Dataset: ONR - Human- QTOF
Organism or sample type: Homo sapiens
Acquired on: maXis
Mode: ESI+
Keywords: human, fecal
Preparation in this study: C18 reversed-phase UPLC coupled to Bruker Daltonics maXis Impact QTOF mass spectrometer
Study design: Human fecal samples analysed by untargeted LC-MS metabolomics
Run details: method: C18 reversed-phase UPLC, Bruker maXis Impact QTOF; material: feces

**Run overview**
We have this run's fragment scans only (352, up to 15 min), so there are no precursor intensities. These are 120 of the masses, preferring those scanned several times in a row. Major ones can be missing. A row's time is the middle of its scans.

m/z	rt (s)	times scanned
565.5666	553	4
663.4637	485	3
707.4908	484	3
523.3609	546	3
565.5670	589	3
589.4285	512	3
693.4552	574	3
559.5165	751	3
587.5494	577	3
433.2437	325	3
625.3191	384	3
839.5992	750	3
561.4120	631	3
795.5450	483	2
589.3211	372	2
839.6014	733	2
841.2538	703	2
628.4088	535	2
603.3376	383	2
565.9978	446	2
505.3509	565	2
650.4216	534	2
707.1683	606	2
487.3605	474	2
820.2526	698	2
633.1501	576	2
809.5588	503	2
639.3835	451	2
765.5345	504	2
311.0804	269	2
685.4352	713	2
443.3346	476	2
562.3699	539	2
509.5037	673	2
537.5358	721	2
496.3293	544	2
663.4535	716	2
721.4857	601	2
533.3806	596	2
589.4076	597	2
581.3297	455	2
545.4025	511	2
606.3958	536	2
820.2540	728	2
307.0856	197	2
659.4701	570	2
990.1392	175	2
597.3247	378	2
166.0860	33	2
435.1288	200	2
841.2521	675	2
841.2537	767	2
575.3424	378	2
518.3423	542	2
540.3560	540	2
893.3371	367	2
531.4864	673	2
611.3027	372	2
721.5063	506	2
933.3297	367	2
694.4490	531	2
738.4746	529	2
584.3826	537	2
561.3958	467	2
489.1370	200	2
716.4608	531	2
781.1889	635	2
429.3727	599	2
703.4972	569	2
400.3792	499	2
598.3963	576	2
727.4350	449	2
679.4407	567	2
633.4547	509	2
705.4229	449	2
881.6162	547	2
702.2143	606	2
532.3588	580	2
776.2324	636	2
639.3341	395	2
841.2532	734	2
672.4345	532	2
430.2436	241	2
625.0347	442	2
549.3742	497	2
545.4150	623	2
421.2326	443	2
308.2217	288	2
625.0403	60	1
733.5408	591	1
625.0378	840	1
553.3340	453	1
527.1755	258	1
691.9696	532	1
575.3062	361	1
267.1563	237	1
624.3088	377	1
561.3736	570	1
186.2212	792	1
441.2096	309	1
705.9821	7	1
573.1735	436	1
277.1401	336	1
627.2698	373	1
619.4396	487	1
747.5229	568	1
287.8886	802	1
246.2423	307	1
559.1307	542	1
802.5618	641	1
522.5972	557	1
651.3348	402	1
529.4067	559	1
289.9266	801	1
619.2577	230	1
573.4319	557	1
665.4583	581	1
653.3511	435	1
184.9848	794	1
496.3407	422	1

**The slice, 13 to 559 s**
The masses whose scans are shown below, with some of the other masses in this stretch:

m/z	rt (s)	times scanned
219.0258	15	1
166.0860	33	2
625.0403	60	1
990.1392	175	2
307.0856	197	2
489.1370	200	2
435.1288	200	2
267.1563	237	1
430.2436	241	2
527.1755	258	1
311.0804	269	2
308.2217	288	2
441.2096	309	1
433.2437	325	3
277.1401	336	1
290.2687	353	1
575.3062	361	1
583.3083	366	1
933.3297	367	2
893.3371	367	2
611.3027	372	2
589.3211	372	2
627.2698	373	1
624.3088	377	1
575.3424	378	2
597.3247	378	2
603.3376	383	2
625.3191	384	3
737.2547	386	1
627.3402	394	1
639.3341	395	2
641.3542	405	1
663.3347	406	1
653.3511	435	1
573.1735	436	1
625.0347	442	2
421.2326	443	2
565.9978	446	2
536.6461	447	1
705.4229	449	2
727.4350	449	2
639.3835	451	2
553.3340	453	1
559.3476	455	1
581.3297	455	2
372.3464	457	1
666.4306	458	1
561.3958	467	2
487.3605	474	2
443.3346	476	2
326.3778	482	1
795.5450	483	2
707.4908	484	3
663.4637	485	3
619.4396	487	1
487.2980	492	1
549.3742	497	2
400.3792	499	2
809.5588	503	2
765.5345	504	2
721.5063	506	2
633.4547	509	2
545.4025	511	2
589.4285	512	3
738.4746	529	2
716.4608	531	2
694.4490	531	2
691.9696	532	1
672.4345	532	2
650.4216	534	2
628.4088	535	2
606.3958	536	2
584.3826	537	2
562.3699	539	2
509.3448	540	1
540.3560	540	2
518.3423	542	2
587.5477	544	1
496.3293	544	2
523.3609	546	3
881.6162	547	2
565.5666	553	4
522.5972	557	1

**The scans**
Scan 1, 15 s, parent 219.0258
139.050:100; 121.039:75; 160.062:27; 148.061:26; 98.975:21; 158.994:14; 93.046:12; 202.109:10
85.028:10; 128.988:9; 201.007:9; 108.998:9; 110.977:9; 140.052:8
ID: Formula candidates: C7H11N2O2S2+ 0.15. Fragments with one fitting formula: 139.050 C6H7N2O2+.

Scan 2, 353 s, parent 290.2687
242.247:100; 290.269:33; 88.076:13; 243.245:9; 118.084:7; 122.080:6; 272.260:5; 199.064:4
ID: C16H36NO3+; most likely C16H35NO3 as [M+H]+. No structure assigned. Class: Organonitrogen compounds.
Possible structures for C16H35NO3 [M+H]+ (probability):
N,N-bis(2-hydroxyethyl)dodecan-1-amine oxide, CCCCCCCCCCCC[N+]([O-])(CCO)CCO (0.46)
not listed (0.54)
Peaks:
290.269 C16H36NO3+ precursor
272.260 C16H34NO2+
242.247 C15H32NO+
122.080 C4H12NO3+
88.076 C4H10NO+

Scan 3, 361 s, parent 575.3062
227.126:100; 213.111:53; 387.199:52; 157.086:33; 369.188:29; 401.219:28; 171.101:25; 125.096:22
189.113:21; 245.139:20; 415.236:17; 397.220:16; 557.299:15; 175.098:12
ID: Ion formula probably C28H47O12+.
Peaks:
557.299 C28H45O11+
415.236 C21H35O8+
401.219 C20H33O8+
397.220 C21H33O7+
387.199 C19H31O8+
369.188 C19H29O7+
245.139 C12H21O5+
227.126 C12H19O4+
213.111 C11H17O4+
189.113 C9H17O4+
175.098 C8H15O4+
171.101 C9H15O3+
157.086 C8H13O3+
125.096 C8H13O+

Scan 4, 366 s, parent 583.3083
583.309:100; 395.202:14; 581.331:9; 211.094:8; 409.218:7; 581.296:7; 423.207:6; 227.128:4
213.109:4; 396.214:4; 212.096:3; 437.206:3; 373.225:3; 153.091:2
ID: Ion formula probably C28H48NaO11+.
Peaks:
583.309 C28H48NaO11+ precursor
409.218 C20H34NaO7+
395.202 C19H32NaO7+
373.225 C19H33O7+
227.128 C12H19O4+
213.109 C9H18NaO4+
211.094 C9H16NaO4+
153.091 C9H13O2+

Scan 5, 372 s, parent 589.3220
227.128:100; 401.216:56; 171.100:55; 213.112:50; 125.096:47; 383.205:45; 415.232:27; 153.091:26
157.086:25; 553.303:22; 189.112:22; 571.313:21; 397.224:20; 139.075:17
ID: Ion formula probably C29H49O12+.
Peaks:
571.313 C29H47O11+
553.303 C29H45O10+
415.232 C21H35O8+
401.216 C20H33O8+
397.224 C21H33O7+
383.205 C20H31O7+
227.128 C12H19O4+
213.112 C11H17O4+
189.112 C9H17O4+
171.100 C9H15O3+
157.086 C8H13O3+
153.091 C9H13O2+
139.075 C8H11O2+
125.096 C8H13O+

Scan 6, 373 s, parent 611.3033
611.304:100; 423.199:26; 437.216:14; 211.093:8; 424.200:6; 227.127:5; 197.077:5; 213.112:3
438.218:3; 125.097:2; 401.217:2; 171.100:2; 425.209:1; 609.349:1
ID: Ion formula probably C29H48NaO12+.
Peaks:
611.304 C29H48NaO12+ precursor
227.127 C12H19O4+
213.112 C11H17O4+
211.093 C9H16NaO4+
125.097 C8H13O+

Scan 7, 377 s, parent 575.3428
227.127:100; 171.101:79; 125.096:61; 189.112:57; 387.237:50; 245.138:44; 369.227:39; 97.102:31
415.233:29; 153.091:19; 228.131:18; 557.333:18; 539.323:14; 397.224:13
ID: Ion formula probably C29H51O11+.
Peaks:
557.333 C29H49O10+
539.323 C29H47O9+
415.233 C21H35O8+
397.224 C21H33O7+
387.237 C20H35O7+
369.227 C20H33O6+
245.138 C12H21O5+
227.127 C12H19O4+
189.112 C9H17O4+
171.101 C9H15O3+
153.091 C9H13O2+
125.096 C8H13O+
97.102 C7H13+

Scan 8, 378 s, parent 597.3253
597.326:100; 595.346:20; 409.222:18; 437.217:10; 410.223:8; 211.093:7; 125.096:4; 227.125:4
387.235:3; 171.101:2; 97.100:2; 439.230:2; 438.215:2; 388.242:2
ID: Ion formula C29H50NaO11+; adduct and structure open. Class: Glycerolipids.
Peaks:
597.326 C29H50NaO11+ precursor
437.217 C21H34NaO8+
227.125 C10H20NaO4+
211.093 C9H16NaO4+
171.101 C9H15O3+
125.096 C8H13O+
97.100 C7H13+

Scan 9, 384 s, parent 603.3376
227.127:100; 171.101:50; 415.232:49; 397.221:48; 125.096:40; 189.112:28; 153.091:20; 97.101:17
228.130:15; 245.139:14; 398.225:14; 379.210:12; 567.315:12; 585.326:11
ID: Ion formula probably C30H51O12+.
Peaks:
585.326 C30H49O11+
567.315 C30H47O10+
415.232 C21H35O8+
397.221 C21H33O7+
379.210 C21H31O6+
245.139 C12H21O5+
227.127 C12H19O4+
189.112 C9H17O4+
171.101 C9H15O3+
153.091 C9H13O2+
125.096 C8H13O+
97.101 C7H13+

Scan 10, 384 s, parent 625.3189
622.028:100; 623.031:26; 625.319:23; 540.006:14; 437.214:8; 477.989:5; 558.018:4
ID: Ion formula probably C30H50NaO12+. A better scan would help confirm this. Some main peaks are unassigned, so the spectrum may be mixed.

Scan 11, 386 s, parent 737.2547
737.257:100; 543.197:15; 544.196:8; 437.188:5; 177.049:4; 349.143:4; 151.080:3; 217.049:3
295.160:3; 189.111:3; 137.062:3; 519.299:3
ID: [M+Na]+ of C40H42O12; a weak lead is COc1cc(C=CC(=O)OCC(Cc2ccc(O)c(OC)c2)C(COC(=O)C=Cc2ccc(O)c(OC)c2)Cc2ccc(O)c(OC)c2)ccc1O or something close to it. A better scan would help confirm this.
Possible structures for C40H42O12 [M+Na]+ (probability):
COc1cc(C=CC(=O)OCC(Cc2ccc(O)c(OC)c2)C(COC(=O)C=Cc2ccc(O)c(OC)c2)Cc2ccc(O)c(OC)c2)ccc1O (0.34)
COc1ccc(C=CC(=O)OCC(Cc2ccc(O)c(OC)c2)C(COC(=O)C=Cc2ccc(O)c(OC)c2)Cc2ccc(O)c(OC)c2)cc1O (0.14)
not listed (0.52)

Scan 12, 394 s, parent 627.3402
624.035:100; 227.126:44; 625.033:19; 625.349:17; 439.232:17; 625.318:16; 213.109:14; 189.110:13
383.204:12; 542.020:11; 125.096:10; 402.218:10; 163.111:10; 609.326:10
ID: Ion formula probably C30H52NaO12+. A better scan would help confirm this. Some main peaks are unassigned, so the spectrum may be mixed.

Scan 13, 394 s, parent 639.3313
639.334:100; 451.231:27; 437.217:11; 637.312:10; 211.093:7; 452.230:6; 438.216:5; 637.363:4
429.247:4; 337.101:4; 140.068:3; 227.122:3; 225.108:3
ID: Ion formula probably C31H52NaO12+.
Peaks:
639.334 C31H52NaO12+ precursor
211.093 C9H16NaO4+

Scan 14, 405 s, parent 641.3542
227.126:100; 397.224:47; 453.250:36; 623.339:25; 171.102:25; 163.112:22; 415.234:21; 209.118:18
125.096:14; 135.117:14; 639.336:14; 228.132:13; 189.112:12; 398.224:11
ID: Fragments with one fitting formula: 135.117 C10H15+.

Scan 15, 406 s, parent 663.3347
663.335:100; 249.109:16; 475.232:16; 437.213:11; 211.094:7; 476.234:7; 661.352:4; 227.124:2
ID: Ion formula probably C33H52NaO12+.
Peaks:
663.335 C33H52NaO12+ precursor
437.213 C21H34NaO8+
249.109 C12H18NaO4+
227.124 C10H20NaO4+
211.094 C9H16NaO4+

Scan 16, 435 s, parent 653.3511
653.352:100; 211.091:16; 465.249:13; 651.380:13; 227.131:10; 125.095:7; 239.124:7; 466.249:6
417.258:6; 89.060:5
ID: Ion formula C32H54NaO12+; adduct and structure open. This ion alone may not settle the call.

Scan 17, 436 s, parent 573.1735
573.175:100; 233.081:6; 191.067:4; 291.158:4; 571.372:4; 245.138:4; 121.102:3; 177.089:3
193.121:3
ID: C30H30NaO10+; most likely C30H30O10 as [M+Na]+. No structure assigned. Class: Benzene and substituted derivatives. A better scan would help confirm this.
Possible structures for C30H30O10 [M+Na]+ (probability):
O=C(OCCOCCOC(=O)c1ccccc1C(=O)OCCOCCOC(=O)c1ccccc1)c1ccccc1 (in silico) (0.17)
not listed (0.83)
Peaks:
573.175 C30H30NaO10+ precursor
245.138 C12H21O5+
233.081 C13H13O4+
191.067 C9H12NaO3+
177.089 C9H14NaO2+
121.102 C9H13+

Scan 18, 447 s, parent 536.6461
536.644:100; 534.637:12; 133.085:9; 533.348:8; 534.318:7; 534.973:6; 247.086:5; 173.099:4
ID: Likely inorganic or metal-containing ion. A better scan would help confirm this.

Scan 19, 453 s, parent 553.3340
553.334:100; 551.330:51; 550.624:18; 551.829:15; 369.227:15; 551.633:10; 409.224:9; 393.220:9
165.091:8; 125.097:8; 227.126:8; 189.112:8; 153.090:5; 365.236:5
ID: Ion formula probably C28H50NaO9+. A better scan would help confirm this.

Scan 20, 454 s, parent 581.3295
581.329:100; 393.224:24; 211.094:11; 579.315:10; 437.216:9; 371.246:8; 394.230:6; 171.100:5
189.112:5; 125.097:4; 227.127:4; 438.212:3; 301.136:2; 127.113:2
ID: Ion formula probably C29H50NaO10+.
Peaks:
581.329 C29H50NaO10+ precursor
437.216 C21H34NaO8+
393.224 C20H34NaO6+
371.246 C20H35O6+
211.094 C9H16NaO4+
189.112 C9H17O4+
125.097 C8H13O+

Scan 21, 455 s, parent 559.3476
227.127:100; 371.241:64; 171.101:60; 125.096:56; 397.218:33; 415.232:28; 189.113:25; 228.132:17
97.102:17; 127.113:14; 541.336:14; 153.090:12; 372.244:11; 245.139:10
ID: Ion formula probably C29H51O10+.
Peaks:
541.336 C29H49O9+
415.232 C21H35O8+
371.241 C20H35O6+
245.139 C12H21O5+
227.127 C12H19O4+
189.113 C9H17O4+
171.101 C9H15O3+
153.090 C9H13O2+
127.113 C8H15O+
125.096 C8H13O+
97.102 C7H13+

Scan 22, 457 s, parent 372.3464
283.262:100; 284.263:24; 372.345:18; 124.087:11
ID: [M]+ of C22H46NO3; probably 2-hexadecanoyloxyethyl-(2-hydroxyethyl)-dimethylazanium, CCCCCCCCCCCCCCCC(=O)OCC[N+](C)(C)CCO or a near isomer.
Peaks:
372.345 C22H46NO3+ precursor
283.262 C18H35O2+

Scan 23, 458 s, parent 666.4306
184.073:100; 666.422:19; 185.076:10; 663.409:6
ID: Probably PC 25:1;O2, C33H64NO10P, as [M+H]+.
Peaks:
184.073 C5H15NO4P+

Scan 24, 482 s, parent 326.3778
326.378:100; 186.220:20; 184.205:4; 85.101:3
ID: Ion formula C22H48N+; adduct and structure open. A better scan would help confirm this.

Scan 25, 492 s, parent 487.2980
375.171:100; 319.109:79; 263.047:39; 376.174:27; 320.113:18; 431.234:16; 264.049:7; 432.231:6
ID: Tentatively CC(C)(C)c1cc2c(c(C(C)(C)C)c1)OP(=O)(O)Oc1c(cc(C(C)(C)C)cc1C(C)(C)C)C2 (C29H43O4P, [M+H]+). Class: Organic phosphoric acids and derivatives.
Possible structures for C29H43O4P [M+H]+ (probability):
CC(C)(C)c1cc2c(c(C(C)(C)C)c1)OP(=O)(O)Oc1c(cc(C(C)(C)C)cc1C(C)(C)C)C2 (0.53)
CC(C)(C)c1ccc2c(C(C)(C)C)c1Cc1c(C(C)(C)C)ccc(c1C(C)(C)C)OP(=O)(O)O2 (0.04)
COP1(=O)Oc2c(cc(C(C)(C)C)cc2C(C)(C)C)-c2cc(C(C)(C)C)cc(C(C)(C)C)c2O1 (0.04)
CC(C)(C)c1cc2c(c(C(C)(C)C)c1)Cc1c(cc(C(C)(C)C)cc1C(C)(C)C)OP(=O)(O)O2 (0.04)
not listed (0.35)
Peaks:
431.234 C25H36O4P+
375.171 C21H28O4P+
319.109 C17H20O4P+

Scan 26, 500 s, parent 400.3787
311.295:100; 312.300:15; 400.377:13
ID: Ion formula probably C24H50NO3+.
Possible structures for C24H50NO3 [M]+ (probability):
2-hydroxyethyl-dimethyl-(2-octadecanoyloxyethyl)azanium, CCCCCCCCCCCCCCCCCC(=O)OCC[N+](C)(C)CCO (0.45)
not listed (0.55)
Peaks:
400.377 C24H50NO3+ precursor
311.295 C20H39O2+

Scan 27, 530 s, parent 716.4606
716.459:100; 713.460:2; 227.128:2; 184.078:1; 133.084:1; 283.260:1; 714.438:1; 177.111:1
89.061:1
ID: Ion formula probably C34H70NO12S+.

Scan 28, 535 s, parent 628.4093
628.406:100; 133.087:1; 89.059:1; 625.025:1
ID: [M+NH4]+ of C30H58O10S; a weak lead is CCCCCCCCC=CCCCCCCCCOCCOCCOCCOCCOCCOC(=O)CS(=O)(=O)O or something close to it.
Peaks:
628.406 C30H62NO10S+ precursor
133.087 C6H13O3+
89.059 C4H9O2+

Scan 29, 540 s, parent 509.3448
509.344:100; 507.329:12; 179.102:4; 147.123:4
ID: Ion formula probably C29H49O7+. A better scan would help confirm this.

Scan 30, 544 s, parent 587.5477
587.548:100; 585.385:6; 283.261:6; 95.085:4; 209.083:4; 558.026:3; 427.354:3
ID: Ion formula probably C36H72N2NaO2+. This ion alone may not settle the call.

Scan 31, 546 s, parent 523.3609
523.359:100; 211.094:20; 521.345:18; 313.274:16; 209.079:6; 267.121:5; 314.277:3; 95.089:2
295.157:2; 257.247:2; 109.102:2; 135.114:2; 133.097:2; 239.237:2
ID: Ion formula probably C28H52NaO7+.
Peaks:
523.359 C28H52NaO7+ precursor
313.274 C19H37O3+
257.247 C16H33O2+
239.237 C16H31O+
211.094 C9H16NaO4+
209.079 C9H14NaO4+
109.102 C8H13+

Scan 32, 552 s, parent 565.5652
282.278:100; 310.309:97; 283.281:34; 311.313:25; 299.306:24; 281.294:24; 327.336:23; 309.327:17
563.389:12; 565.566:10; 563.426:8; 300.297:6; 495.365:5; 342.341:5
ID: [M+H]+ of C36H72N2O2; probably N-[2-(hexadecanoylamino)ethyl]octadecanamide, CCCCCCCCCCCCCCCCCC(=O)NCCNC(=O)CCCCCCCCCCCCCCC or a near isomer. Class: Fatty Acyls.
Peaks:
565.566 C36H73N2O2+ precursor
327.336 C20H43N2O+
310.309 C20H40NO+
309.327 C20H41N2+
299.306 C18H39N2O+
282.278 C18H36NO+
281.294 C18H37N2+

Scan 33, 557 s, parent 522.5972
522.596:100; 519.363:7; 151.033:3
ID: Ion formula probably C36H76N+. A better scan would help confirm this.

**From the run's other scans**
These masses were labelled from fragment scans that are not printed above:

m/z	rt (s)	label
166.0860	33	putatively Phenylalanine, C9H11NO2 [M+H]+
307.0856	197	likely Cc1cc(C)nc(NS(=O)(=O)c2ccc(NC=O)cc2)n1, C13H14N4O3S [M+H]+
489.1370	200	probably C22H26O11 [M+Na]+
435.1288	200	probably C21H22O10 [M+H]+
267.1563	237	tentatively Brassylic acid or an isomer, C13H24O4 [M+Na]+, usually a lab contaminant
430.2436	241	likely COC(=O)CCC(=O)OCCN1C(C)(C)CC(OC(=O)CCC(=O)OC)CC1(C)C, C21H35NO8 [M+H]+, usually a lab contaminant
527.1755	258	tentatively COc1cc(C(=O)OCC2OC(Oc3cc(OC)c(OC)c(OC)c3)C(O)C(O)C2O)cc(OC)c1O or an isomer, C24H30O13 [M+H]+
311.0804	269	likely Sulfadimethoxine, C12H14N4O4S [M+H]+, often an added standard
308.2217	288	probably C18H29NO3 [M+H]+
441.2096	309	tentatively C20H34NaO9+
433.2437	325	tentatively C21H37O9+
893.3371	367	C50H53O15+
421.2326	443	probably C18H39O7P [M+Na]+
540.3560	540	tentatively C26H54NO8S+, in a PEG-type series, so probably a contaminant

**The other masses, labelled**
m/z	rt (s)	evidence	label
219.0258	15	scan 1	unknown
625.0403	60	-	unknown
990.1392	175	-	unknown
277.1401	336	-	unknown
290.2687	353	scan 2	probably C16H35NO3 [M+H]+
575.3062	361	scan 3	tentatively C28H47O12+
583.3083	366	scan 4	tentatively C28H48NaO11+
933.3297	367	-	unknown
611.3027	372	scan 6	tentatively C29H48NaO12+
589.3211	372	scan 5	tentatively C29H49O12+
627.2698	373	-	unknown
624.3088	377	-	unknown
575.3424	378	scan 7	tentatively C29H51O11+
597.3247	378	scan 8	C29H50NaO11+
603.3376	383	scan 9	tentatively C30H51O12+
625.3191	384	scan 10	tentatively C30H50NaO12+ (the spectrum may be mixed)
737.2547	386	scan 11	tentatively COc1cc(C=CC(=O)OCC(Cc2ccc(O)c(OC)c2)C(COC(=O)C=Cc2ccc(O)c(OC)c2)Cc2ccc(O)c(OC)c2)ccc1O or an isomer, C40H42O12 [M+Na]+
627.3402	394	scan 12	tentatively C30H52NaO12+ (the spectrum may be mixed)
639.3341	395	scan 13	tentatively C31H52NaO12+
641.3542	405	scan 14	unknown
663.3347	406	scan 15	tentatively C33H52NaO12+
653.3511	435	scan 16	probably C32H54NaO12+
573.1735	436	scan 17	probably C30H30O10 [M+Na]+
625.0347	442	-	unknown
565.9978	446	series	likely an ethoxylated polymer, one of a series with steps of C2H4O
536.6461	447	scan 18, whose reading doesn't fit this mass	likely an ethoxylated polymer, one of a series with steps of C2H4O
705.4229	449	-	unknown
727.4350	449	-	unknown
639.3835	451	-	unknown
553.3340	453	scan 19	tentatively C28H50NaO9+
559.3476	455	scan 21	tentatively C29H51O10+
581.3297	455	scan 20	tentatively C29H50NaO10+
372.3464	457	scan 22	likely 2-hexadecanoyloxyethyl-(2-hydroxyethyl)-dimethylazanium or an isomer, C22H46NO3 [M]+
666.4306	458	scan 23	likely PC 25:1;O2, C33H64NO10P [M+H]+
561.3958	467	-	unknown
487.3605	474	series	likely an ethoxylated polymer, one of a series with steps of C2H4O
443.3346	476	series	likely an ethoxylated polymer, one of a series with steps of C2H4O
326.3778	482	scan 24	probably C22H48N+
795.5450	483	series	likely an ethoxylated polymer, one of a series with steps of C2H4O
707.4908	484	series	likely an ethoxylated polymer, one of a series with steps of C2H4O
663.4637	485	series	likely an ethoxylated polymer, one of a series with steps of C2H4O
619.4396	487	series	likely an ethoxylated polymer, one of a series with steps of C2H4O
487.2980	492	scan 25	tentatively CC(C)(C)c1cc2c(c(C(C)(C)C)c1)OP(=O)(O)Oc1c(cc(C(C)(C)C)cc1C(C)(C)C)C2, C29H43O4P [M+H]+, usually a lab contaminant
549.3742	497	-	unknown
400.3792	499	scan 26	tentatively C24H50NO3+
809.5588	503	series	likely an ethoxylated polymer, one of a series with steps of C2H4O
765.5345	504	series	likely an ethoxylated polymer, one of a series with steps of C2H4O
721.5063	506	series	likely an ethoxylated polymer, one of a series with steps of C2H4O
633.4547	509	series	likely an ethoxylated polymer, one of a series with steps of C2H4O
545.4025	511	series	likely an ethoxylated polymer, one of a series with steps of C2H4O
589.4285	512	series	likely an ethoxylated polymer, one of a series with steps of C2H4O
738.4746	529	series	likely an ethoxylated polymer, one of a series with steps of C2H4O
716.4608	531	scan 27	tentatively C34H70NO12S+, in a PEG-type series, so probably a contaminant
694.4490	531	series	likely an ethoxylated polymer, one of a series with steps of C2H4O
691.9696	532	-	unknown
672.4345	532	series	likely an ethoxylated polymer, one of a series with steps of C2H4O
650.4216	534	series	likely an ethoxylated polymer, one of a series with steps of C2H4O
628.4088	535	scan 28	tentatively CCCCCCCCC=CCCCCCCCCOCCOCCOCCOCCOCCOC(=O)CS(=O)(=O)O or an isomer, C30H58O10S [M+NH4]+, usually a lab contaminant
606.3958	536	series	likely an ethoxylated polymer, one of a series with steps of C2H4O
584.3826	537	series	likely an ethoxylated polymer, one of a series with steps of C2H4O
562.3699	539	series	likely an ethoxylated polymer, one of a series with steps of C2H4O
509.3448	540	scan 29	tentatively C29H49O7+
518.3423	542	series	likely an ethoxylated polymer, one of a series with steps of C2H4O
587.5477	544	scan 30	tentatively C36H72N2NaO2+
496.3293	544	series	likely an ethoxylated polymer, one of a series with steps of C2H4O
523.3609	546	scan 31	tentatively C28H52NaO7+
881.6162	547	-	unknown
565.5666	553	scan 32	likely N-[2-(hexadecanoylamino)ethyl]octadecanamide or an isomer, C36H72N2O2 [M+H]+, usually a lab contaminant
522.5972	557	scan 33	tentatively C36H76N+